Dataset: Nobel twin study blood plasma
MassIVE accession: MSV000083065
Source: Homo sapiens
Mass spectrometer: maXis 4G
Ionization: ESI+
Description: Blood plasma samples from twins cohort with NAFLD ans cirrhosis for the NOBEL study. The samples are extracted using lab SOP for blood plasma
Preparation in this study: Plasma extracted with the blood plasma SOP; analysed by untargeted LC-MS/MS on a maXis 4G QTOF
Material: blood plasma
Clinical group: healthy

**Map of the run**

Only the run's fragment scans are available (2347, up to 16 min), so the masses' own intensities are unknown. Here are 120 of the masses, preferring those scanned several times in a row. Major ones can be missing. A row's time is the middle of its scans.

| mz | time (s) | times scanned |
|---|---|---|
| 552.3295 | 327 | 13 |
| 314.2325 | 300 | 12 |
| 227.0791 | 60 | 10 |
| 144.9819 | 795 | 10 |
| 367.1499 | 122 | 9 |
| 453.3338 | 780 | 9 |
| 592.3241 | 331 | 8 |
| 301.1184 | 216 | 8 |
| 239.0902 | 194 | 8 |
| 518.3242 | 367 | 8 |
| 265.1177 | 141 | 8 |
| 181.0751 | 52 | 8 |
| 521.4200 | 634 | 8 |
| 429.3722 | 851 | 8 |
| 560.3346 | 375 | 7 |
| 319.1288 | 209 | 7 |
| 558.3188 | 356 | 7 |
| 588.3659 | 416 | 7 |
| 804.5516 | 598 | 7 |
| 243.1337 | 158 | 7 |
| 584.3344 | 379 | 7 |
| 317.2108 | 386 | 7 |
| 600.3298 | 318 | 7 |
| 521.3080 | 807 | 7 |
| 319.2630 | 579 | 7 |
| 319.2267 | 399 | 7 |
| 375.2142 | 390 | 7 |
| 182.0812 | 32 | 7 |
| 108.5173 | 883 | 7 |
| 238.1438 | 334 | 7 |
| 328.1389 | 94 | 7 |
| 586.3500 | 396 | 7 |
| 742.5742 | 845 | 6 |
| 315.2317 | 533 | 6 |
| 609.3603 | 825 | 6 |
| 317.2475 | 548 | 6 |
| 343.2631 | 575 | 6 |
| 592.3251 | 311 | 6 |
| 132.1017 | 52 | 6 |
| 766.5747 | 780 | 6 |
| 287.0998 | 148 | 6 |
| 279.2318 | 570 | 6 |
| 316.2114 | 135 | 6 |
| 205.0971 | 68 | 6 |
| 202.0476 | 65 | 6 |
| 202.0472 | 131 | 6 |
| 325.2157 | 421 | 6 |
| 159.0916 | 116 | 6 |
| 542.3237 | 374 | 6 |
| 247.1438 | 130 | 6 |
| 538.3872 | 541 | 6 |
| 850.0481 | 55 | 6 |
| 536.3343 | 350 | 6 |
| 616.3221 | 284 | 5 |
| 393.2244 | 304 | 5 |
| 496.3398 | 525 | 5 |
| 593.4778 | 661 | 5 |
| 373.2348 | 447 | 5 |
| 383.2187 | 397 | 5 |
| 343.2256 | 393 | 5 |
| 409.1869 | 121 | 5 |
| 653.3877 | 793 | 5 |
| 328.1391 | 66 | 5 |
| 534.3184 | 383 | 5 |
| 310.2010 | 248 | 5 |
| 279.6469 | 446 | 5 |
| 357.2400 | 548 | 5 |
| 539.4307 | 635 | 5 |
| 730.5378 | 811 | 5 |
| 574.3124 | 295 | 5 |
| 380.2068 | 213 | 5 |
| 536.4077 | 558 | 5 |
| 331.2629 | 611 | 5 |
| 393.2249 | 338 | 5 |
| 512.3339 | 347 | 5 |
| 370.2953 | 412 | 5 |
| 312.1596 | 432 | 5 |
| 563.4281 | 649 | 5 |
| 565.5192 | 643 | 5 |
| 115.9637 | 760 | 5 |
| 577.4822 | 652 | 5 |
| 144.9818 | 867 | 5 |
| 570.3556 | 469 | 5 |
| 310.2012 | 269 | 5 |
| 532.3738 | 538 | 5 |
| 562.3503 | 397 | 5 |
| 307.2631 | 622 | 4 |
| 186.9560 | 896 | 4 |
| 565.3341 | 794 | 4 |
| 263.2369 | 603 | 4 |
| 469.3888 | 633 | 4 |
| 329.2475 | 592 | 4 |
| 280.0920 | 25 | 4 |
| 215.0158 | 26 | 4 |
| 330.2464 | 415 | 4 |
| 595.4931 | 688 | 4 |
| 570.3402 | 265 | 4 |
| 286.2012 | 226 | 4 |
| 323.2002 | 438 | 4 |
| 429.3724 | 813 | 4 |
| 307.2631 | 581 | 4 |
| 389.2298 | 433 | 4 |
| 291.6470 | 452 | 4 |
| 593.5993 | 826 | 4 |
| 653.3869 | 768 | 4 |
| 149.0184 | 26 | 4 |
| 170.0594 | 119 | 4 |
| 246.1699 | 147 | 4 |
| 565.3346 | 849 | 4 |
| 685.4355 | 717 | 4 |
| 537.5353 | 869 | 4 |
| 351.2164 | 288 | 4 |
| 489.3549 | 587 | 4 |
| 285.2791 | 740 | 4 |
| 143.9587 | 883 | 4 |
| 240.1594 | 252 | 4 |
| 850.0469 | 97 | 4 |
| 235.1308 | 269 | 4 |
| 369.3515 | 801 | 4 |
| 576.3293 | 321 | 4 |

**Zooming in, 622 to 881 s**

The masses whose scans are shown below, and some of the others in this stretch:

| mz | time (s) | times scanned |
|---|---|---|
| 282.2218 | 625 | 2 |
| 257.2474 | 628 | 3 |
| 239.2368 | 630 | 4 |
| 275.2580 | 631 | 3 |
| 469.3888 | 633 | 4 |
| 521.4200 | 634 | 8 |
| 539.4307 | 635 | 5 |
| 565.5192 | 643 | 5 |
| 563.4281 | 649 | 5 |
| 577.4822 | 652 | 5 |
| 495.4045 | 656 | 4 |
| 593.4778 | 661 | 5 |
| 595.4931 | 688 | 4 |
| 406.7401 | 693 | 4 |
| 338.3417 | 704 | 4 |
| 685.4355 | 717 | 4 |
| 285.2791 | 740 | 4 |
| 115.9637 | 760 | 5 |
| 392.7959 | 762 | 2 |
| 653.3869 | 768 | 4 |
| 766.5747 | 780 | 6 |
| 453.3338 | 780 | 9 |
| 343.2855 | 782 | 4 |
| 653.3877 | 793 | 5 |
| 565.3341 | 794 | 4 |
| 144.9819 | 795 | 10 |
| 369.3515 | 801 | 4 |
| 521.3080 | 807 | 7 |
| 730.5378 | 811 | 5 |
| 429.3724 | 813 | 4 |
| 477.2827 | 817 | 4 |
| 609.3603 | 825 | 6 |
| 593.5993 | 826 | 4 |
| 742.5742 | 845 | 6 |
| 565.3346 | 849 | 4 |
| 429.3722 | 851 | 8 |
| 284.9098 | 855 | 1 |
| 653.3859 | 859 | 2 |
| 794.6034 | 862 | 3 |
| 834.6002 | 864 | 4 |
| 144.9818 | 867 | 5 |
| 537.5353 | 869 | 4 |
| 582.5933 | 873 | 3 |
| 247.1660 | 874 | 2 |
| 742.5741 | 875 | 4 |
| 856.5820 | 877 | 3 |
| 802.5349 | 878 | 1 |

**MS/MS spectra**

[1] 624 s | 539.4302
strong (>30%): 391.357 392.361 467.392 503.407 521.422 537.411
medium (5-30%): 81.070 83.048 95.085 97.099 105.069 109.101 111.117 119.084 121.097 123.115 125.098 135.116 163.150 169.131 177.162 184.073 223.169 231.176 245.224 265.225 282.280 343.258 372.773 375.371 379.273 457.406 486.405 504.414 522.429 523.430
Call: Best ion formula, uncertain: C32H59O6+.

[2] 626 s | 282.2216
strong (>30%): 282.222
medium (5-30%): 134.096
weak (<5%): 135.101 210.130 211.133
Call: Likely formula C20H27N ([M+H]+, ion C20H28N+). This scan alone may not settle the call.
Annotated peaks: 282.222: precursor; 134.096: C9H12N+ (C11H16 lost)

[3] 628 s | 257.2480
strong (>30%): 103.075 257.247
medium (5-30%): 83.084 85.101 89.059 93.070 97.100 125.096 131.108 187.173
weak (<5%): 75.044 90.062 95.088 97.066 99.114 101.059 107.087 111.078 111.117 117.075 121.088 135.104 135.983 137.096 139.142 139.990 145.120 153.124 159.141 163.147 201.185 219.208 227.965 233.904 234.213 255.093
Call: The ion is C16H33O2+. Likely class: Fatty Acyls.
Annotated peaks: 257.247: precursor; 201.185: C12H25O2+ (C4H8 lost); 125.096: C8H13O+; 111.117: C8H15+ (C8H18O2 lost); 103.075: C5H11O2+ (C11H22 lost); 101.059: C5H9O2+ (C11H24 lost); 97.100: C7H13+ (C9H20O2 lost); 93.070: C7H9+; 85.101: C6H13+ (C10H20O2 lost); 83.084: C6H11+ (C10H22O2 lost); 75.044: C3H7O2+ (C13H26 lost)
Chance of each structure for C16H32O2 [M+H]+: Methyl pentadecanoate, CCCCCCCCCCCCCCC(=O)OC 0.25; Ethyl myristate, CCCCCCCCCCCCCC(=O)OCC 0.06; other 0.69

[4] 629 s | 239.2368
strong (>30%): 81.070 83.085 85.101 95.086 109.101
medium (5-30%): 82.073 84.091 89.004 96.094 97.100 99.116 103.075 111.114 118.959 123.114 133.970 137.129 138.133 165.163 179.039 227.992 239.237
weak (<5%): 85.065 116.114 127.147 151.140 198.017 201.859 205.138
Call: The ion is C16H31O+.
Annotated peaks: 239.237: precursor; 165.163: C12H21+ (C4H10O lost); 127.147: C9H19+ (C7H12O lost); 109.101: C8H13+ (C8H18O lost); 99.116: C7H15+ (C9H16O lost); 97.100: C7H13+ (C9H18O lost); 95.086: C7H11+ (C9H20O lost); 85.101: C6H13+ (C10H18O lost); 85.065: C5H9O+ (C11H22 lost); 83.085: C6H11+ (C10H20O lost); 81.070: C6H9+ (C10H22O lost)

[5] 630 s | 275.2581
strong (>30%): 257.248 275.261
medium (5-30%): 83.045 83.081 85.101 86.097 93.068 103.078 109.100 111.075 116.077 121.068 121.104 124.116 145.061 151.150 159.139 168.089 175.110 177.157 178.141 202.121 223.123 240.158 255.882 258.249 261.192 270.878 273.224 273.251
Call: Precursor loses H2O to 257.248. Low-mass fragments fit 85.101 C6H13+.

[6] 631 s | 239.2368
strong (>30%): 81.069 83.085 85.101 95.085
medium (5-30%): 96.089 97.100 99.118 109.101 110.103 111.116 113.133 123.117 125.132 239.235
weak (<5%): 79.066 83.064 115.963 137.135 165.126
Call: The ion is C16H31O+. Likely class: Fatty Acyls.
Annotated peaks: 239.235: precursor; 125.132: C9H17+ (C7H14O lost); 123.117: C9H15+ (C7H16O lost); 113.133: C8H17+ (C8H14O lost); 111.116: C8H15+ (C8H16O lost); 109.101: C8H13+ (C8H18O lost); 95.085: C7H11+ (C9H20O lost); 85.101: C6H13+ (C10H18O lost); 83.085: C6H11+ (C10H20O lost); 81.069: C6H9+ (C10H22O lost)

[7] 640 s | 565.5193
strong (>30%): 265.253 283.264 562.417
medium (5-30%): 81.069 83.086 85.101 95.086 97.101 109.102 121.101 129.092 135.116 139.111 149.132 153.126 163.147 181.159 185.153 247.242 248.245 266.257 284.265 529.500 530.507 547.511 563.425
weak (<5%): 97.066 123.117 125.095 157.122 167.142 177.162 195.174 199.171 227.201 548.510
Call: The ion is C36H69O4+. Likely class: Fatty Acyls.
Annotated peaks: 265.253: C18H33O+; 247.242: C18H31+; 195.174: C13H23O+; 185.153: C11H21O2+; 181.159: C12H21O+; 167.142: C11H19O+; 163.147: C12H19+; 157.122: C9H17O2+; 153.126: C10H17O+; 149.132: C11H17+; 139.111: C9H15O+; 135.116: C10H15+; 125.095: C8H13O+; 123.117: C9H15+; 121.101: C9H13+; 109.102: C8H13+; 97.101: C7H13+; 95.086: C7H11+; 85.101: C6H13+; 83.086: C6H11+; 81.069: C6H9+

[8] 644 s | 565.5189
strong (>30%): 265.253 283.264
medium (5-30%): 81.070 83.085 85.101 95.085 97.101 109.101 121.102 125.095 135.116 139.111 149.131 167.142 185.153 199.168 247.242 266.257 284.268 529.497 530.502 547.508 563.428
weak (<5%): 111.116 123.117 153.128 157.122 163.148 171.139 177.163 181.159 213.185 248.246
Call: The ion is C36H69O4+. Likely class: Fatty Acyls.
Annotated peaks: 547.508: C36H67O3+ (H2O lost); 529.497: C36H65O2+ (2 H2O lost); 265.253: C18H33O+; 213.185: C13H25O2+; 199.168: C12H23O2+; 185.153: C11H21O2+; 181.159: C12H21O+; 177.163: C13H21+; 167.142: C11H19O+; 163.148: C12H19+; 157.122: C9H17O2+; 153.128: C10H17O+; 149.131: C11H17+; 139.111: C9H15O+; 135.116: C10H15+; 125.095: C8H13O+; 123.117: C9H15+; 121.102: C9H13+; 111.116: C8H15+; 109.101: C8H13+; 97.101: C7H13+; 95.085: C7H11+; 85.101: C6H13+; 83.085: C6H11+; 81.070: C6H9+

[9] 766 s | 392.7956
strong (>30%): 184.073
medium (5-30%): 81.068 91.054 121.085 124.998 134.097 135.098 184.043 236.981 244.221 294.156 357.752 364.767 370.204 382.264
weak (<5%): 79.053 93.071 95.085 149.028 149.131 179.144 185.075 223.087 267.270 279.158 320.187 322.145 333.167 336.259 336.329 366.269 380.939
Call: Low-mass fragments fit 134.097 C9H12N+, 91.054 C7H7+.

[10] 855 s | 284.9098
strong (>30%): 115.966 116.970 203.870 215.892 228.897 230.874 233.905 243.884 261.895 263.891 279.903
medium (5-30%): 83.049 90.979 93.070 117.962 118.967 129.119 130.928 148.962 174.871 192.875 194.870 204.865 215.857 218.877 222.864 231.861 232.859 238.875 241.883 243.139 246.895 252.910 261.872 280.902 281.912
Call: Likely inorganic or metal-containing ion.

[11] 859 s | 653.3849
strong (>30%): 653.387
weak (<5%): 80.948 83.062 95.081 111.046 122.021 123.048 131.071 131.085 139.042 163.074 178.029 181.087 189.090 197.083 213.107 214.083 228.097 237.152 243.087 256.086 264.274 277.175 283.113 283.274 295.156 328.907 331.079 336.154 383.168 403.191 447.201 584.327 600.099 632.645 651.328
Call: Likely siloxane background ion. This scan alone may not settle the call.

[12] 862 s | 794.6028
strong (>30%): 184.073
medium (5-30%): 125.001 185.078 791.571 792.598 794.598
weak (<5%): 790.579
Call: Likely the lipid PC O-38:5 (C46H84NO7P, [M+H]+).
Annotated peaks: 794.598: precursor; 184.073: C5H15NO4P+

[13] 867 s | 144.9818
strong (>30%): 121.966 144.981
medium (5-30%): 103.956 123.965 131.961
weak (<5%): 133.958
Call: Likely inorganic or metal-containing ion.

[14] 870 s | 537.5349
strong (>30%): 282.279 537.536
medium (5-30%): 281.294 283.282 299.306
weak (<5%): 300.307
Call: Tentatively N-[2-(hexadecanoylamino)ethyl]hexadecanamide, CCCCCCCCCCCCCCCC(=O)NCCNC(=O)CCCCCCCCCCCCCCC or a related isomer (C34H68N2O2, [M+H]+). Likely class: Fatty Acyls.
Annotated peaks: 537.536: precursor; 282.279: C18H36NO+; 281.294: C18H37N2+

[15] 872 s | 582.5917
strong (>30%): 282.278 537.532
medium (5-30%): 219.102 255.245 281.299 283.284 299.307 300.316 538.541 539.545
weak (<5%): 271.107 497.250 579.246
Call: Tentatively N-[2-(hexadecanoylamino)ethyl]octadecanamide, CCCCCCCCCCCCCCCCCC(=O)NCCNC(=O)CCCCCCCCCCCCCCC or a related isomer (C36H72N2O2, [M+NH4]+).

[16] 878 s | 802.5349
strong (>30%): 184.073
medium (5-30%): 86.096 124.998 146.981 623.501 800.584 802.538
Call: Best ion formula, uncertain: C44H78NNaO8P+.
Annotated peaks: 802.538: precursor; 146.981: C2H5NaO4P+; 86.096: C5H12N+

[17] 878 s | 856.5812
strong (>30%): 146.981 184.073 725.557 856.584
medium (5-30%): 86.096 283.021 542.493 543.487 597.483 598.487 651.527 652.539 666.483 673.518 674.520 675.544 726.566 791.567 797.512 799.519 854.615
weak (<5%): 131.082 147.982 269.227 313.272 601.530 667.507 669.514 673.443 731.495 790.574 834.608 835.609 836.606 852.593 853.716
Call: Best ion formula, uncertain: C48H84NNaO8P+. Likely class: Glycerophospholipids.
Annotated peaks: 856.584: precursor; 790.574: C46H81NO7P+ (C2H3NaO lost); 731.495: C41H73NaO7P+ (C7H11NO lost); 673.518: C45H69O4+; 652.539: C37H76NNaO4P+; 542.493: C36H64NO2+; 313.272: C19H37O3+; 269.227: C20H29+; 146.981: C2H5NaO4P+; 86.096: C5H12N+

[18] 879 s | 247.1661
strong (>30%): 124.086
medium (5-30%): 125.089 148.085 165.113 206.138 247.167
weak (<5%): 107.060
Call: Best ion formula, uncertain: C12H19N6+.
Annotated peaks: 247.167: precursor; 165.113: C8H13N4+ (C4H6N2 lost); 124.086: C6H10N3+ (C6H9N3 lost); 107.060: C6H7N2+ (C6H12N4 lost)

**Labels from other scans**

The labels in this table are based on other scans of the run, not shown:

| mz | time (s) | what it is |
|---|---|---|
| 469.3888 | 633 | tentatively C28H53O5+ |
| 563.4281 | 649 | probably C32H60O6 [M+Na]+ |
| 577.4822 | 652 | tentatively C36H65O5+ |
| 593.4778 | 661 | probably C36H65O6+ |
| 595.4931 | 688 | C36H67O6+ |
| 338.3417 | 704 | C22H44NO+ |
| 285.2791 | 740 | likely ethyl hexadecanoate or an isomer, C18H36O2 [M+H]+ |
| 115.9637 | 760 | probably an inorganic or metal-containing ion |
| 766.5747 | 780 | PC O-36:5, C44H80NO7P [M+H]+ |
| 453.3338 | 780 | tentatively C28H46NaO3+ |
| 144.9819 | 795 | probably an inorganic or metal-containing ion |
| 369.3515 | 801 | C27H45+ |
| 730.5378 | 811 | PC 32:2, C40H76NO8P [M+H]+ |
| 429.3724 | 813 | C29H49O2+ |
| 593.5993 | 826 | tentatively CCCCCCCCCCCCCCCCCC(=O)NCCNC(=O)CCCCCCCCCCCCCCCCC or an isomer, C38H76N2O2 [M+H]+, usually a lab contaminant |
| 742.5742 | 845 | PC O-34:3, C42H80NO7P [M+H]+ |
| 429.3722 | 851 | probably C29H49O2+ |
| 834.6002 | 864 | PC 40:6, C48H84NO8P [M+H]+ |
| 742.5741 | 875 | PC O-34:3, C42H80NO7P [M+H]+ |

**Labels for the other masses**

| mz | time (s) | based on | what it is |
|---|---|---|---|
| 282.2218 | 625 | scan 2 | probably C20H27N [M+H]+ |
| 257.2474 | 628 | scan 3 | C16H33O2+ |
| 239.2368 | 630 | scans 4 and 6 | C16H31O+ |
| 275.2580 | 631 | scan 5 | no label |
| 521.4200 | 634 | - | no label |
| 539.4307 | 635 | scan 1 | tentatively C32H59O6+ |
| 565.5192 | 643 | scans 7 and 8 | C36H69O4+ |
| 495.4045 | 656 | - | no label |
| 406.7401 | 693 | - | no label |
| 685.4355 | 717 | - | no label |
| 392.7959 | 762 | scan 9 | no label |
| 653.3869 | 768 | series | likely a PEG-type polymer or detergent, in a series 44.026 Da apart in neutral mass |
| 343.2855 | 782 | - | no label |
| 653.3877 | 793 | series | likely a PEG-type polymer or detergent, in a series 44.026 Da apart in neutral mass |
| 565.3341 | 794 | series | likely a PEG-type polymer or detergent, in a series 44.026 Da apart in neutral mass |
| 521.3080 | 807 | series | likely a PEG-type polymer or detergent, in a series 44.026 Da apart in neutral mass |
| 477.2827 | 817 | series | likely a PEG-type polymer or detergent, in a series 44.026 Da apart in neutral mass |
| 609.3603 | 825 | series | likely a PEG-type polymer or detergent, in a series 44.026 Da apart in neutral mass |
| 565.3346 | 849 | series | likely a PEG-type polymer or detergent, in a series 44.026 Da apart in neutral mass |
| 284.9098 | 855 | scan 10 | probably an inorganic or metal-containing ion |
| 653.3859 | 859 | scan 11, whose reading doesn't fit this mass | no label |
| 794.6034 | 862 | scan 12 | likely PC O-38:5, C46H84NO7P [M+H]+ |
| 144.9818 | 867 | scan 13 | probably an inorganic or metal-containing ion |
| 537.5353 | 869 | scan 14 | tentatively N-[2-(hexadecanoylamino)ethyl]hexadecanamide or an isomer, C34H68N2O2 [M+H]+, usually a lab contaminant |
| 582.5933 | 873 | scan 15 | tentatively N-[2-(hexadecanoylamino)ethyl]octadecanamide or an isomer, C36H72N2O2 [M+NH4]+, usually a lab contaminant |
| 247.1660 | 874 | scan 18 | tentatively C12H19N6+ |
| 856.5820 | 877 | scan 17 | tentatively C48H84NNaO8P+ |
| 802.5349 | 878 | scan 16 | tentatively C44H78NNaO8P+ |